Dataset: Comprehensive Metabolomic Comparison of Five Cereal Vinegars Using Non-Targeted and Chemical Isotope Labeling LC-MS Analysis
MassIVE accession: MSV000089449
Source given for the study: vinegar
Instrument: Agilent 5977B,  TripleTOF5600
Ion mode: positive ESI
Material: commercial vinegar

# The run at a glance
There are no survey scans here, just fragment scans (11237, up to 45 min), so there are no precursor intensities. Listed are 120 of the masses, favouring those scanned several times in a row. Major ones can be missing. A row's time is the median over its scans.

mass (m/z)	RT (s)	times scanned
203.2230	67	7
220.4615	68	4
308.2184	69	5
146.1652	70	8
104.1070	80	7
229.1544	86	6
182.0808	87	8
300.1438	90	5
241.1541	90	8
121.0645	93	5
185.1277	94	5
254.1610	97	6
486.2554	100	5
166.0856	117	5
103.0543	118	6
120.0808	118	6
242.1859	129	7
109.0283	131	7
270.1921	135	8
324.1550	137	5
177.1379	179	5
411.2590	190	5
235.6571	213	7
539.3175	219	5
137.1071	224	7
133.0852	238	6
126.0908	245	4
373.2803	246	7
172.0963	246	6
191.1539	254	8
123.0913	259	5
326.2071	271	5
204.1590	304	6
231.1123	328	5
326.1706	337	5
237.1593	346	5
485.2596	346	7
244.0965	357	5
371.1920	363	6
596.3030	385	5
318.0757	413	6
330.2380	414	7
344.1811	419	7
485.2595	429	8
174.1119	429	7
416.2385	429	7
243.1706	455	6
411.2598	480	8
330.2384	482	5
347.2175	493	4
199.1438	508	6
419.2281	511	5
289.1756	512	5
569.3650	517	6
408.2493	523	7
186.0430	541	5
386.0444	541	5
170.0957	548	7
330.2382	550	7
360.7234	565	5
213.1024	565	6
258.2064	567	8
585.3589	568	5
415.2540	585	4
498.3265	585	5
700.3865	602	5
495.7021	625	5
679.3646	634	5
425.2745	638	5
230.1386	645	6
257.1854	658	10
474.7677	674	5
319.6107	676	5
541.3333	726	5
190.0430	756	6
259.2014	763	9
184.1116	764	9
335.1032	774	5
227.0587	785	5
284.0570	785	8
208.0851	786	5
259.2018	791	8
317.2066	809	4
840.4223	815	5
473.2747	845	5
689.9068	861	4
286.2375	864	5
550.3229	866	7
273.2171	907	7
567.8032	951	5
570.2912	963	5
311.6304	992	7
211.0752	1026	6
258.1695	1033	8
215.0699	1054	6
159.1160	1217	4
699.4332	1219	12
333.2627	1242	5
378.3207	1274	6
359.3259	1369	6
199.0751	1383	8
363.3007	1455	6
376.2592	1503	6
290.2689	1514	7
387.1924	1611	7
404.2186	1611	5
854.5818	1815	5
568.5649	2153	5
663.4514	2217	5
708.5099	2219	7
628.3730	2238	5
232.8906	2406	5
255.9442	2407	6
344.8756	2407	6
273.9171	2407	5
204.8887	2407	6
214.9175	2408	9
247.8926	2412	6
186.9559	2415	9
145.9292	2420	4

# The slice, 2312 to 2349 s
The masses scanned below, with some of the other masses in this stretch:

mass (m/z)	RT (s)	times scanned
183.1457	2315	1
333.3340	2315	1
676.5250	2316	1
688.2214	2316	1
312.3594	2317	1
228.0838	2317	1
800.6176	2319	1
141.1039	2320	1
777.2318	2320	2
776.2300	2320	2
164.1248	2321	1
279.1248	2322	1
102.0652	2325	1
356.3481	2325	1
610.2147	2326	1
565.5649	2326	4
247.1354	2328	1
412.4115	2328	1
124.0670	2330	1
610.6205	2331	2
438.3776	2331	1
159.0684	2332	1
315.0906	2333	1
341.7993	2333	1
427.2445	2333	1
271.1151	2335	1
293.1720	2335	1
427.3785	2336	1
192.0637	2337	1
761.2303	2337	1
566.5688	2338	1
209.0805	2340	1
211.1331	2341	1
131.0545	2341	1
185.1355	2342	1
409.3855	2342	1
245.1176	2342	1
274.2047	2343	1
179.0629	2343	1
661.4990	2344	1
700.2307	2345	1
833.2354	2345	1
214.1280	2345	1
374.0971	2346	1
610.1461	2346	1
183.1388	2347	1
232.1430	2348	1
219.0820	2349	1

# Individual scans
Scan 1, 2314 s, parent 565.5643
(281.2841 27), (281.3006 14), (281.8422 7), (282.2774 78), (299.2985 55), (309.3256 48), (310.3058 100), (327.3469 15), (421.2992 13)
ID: Best ion formula, uncertain: C36H73N2O2+. The call may need more than this one scan.

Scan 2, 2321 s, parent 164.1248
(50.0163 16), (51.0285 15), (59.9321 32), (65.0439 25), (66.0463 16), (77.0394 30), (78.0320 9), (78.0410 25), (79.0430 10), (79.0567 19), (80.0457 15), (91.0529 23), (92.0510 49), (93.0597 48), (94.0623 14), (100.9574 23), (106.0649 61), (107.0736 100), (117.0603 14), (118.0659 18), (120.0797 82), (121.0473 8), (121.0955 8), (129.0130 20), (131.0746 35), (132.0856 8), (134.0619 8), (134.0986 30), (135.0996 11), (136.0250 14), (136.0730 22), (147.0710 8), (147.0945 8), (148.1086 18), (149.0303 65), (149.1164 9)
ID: Formula: undetermined. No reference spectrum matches.

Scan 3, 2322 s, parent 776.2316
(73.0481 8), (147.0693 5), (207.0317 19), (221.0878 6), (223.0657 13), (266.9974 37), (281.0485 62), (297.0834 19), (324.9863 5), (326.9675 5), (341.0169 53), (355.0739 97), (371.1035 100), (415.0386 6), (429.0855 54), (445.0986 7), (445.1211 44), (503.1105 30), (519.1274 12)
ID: Likely siloxane background ion.

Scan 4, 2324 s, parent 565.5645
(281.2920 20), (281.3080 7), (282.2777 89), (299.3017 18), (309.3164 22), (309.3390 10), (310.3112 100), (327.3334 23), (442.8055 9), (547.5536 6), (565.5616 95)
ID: Formula candidates: C36H73N2O2+ 0.56. The first would be C36H72N2O2 as [M+H]+. Under C36H73N2O2+: assigned ions: 547.5536 C36H71N2O+, 310.3112 C20H40NO+, 309.3164 C21H41O+, 282.2777 C18H36NO+. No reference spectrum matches.

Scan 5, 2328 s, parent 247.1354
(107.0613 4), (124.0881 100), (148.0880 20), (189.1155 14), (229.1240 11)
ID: Formula candidates: C12H23O3S+ 0.17. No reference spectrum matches.

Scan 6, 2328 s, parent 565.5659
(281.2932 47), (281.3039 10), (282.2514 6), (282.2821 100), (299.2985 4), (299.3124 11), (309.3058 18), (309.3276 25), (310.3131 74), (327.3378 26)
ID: Best ion formula, uncertain: C36H73N2O2+. The call may need more than this one scan.

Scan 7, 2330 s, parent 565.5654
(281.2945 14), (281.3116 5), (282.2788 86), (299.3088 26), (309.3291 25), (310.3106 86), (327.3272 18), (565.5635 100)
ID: Likely N-[2-(hexadecanoylamino)ethyl]octadecanamide, CCCCCCCCCCCCCCCCCC(=O)NCCNC(=O)CCCCCCCCCCCCCCC or a close isomer (C36H72N2O2, [M+H]+). Class: Fatty Acyls.
Annotated peaks: 281.2945 C18H37N2+ | 282.2788 C18H36NO+ | 309.3291 C20H41N2+ | 310.3106 C20H40NO+ | 327.3272 C21H43O2+ | 565.5635 precursor

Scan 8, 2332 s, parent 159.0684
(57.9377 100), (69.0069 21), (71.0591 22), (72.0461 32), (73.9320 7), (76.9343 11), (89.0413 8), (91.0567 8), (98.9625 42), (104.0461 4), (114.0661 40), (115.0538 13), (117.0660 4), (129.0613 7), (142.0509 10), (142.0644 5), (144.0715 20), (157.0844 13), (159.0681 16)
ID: By mass alone: 115.0538 C9H7+. Formula: undetermined. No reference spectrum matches.

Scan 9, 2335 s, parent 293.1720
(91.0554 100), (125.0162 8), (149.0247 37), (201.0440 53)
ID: C17H25O4+; most likely C17H24O4 as [M+H]+. No structure assigned. Class: Benzene and substituted derivatives.
Ranked candidates for C17H24O4 [M+H]+: 10-oxo-10-phenylmethoxydecanoic acid, O=C(O)CCCCCCCCC(=O)OCc1ccccc1, p=0.08 | 6-O-benzyl 1-O-butyl hexanedioate, CCCCOC(=O)CCCCC(=O)OCc1ccccc1, p=0.06 | other, p=0.86
Annotated peaks: 91.0554 C7H7+

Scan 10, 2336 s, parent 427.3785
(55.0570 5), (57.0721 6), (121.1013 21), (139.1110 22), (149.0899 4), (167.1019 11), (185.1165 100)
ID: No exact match. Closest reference: Bis(2-ethylhexyl) nonanedioate, CCCCC(CC)COC(=O)CCCCCCCC(=O)OCC(CC)CCCC ([M+H]+ 413.3625), shifted by +14.0157 (+CH2). Ion C26H51O4+, neutral C26H50O4. Probably one more CH2 (methylated form or homolog); the site is not known. The scaffold is a hypothesis.
Annotated peaks: 121.1013 C9H13+ | 139.1110 C9H15O+ | 185.1165 C10H17O3+

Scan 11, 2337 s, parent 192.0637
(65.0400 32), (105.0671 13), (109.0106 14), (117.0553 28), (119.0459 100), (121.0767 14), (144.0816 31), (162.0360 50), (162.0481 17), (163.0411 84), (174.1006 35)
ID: By mass alone: 117.0553 C5H9O3+. Formula: undetermined. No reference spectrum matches.

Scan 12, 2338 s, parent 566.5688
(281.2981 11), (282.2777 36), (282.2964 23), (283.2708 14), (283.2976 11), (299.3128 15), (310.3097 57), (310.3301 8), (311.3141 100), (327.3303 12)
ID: Composition C36H73N2O2+; not identified further. The selected precursor is its M+1 isotope peak.

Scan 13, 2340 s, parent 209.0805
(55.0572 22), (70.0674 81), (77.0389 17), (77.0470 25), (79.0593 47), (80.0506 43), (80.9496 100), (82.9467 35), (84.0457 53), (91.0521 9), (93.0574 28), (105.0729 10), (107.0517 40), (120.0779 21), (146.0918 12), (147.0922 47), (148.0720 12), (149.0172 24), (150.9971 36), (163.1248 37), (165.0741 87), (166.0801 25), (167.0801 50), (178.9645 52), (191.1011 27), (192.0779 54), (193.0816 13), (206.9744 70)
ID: Mass differences fit C5H8O4 to 77.0389. By mass alone: 146.0918 C5H12N3O2+, 80.0506 C5H6N+, 77.0389 C6H5+. Formula: undetermined. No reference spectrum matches.

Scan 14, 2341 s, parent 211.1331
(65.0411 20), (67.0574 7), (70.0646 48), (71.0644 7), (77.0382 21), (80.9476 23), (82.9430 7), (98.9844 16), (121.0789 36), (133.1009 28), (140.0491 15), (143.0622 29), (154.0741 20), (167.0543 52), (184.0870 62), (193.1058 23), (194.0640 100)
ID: By mass alone: 133.1009 C10H13+, 77.0382 C6H5+. Formula: undetermined. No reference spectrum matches.

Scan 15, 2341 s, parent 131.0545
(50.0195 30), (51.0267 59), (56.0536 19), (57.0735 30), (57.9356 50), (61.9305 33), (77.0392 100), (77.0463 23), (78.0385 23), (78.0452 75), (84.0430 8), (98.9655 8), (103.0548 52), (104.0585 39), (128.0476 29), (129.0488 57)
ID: Formula: undetermined. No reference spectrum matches.

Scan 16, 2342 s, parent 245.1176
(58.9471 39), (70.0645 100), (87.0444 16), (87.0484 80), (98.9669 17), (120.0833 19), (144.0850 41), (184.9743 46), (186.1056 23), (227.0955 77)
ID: By mass alone: 87.0444 C4H7O2+, 70.0645 C4H8N+. Formula: undetermined. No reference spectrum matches.

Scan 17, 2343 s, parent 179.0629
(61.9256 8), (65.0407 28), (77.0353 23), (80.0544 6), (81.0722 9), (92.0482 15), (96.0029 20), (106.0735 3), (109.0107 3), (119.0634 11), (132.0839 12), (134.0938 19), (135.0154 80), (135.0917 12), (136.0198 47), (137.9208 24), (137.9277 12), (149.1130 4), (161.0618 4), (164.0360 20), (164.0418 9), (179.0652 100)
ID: Best ion formula, uncertain: C9H11N2S+. The call may need more than this one scan. Much of the strong signal is not assigned to this ion.

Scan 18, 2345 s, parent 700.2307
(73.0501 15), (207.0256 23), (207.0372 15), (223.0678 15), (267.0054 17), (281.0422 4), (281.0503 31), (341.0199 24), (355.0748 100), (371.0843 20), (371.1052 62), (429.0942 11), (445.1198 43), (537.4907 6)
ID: Likely siloxane background ion.

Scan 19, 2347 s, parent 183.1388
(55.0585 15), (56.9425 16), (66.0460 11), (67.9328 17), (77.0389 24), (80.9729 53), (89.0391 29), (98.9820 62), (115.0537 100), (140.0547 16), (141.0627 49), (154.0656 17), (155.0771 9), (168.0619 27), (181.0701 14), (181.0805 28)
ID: Formula: undetermined. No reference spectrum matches.

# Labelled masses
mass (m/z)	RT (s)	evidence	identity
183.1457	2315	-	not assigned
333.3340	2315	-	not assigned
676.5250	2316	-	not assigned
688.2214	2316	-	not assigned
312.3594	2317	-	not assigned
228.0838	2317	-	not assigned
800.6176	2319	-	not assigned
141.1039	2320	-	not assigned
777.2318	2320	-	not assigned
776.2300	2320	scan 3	probably a siloxane background ion
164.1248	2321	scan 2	not assigned
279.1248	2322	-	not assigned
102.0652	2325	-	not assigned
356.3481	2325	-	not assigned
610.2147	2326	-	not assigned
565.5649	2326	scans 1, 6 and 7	likely N-[2-(hexadecanoylamino)ethyl]octadecanamide or an isomer, C36H72N2O2 [M+H]+, usually a lab contaminant
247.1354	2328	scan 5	not assigned
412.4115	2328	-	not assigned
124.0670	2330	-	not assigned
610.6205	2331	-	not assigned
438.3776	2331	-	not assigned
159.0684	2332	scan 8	not assigned
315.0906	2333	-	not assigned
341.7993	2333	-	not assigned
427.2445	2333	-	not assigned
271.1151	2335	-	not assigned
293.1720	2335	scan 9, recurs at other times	probably C17H24O4 [M+H]+ (perhaps background, or a peak's tail)
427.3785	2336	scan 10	probably C26H50O4 [M+H]+
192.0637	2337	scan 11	not assigned
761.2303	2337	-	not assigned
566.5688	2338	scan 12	perhaps an isotope peak of C36H73N2O2+
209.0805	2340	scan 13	not assigned
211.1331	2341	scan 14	not assigned
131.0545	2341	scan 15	not assigned
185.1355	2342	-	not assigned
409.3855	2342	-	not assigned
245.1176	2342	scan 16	not assigned
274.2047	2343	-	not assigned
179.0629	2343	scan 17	tentatively C9H11N2S+ (the spectrum may be mixed)
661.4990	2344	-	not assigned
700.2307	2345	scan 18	probably a siloxane background ion
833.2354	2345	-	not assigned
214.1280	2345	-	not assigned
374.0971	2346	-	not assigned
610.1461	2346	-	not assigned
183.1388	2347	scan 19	not assigned
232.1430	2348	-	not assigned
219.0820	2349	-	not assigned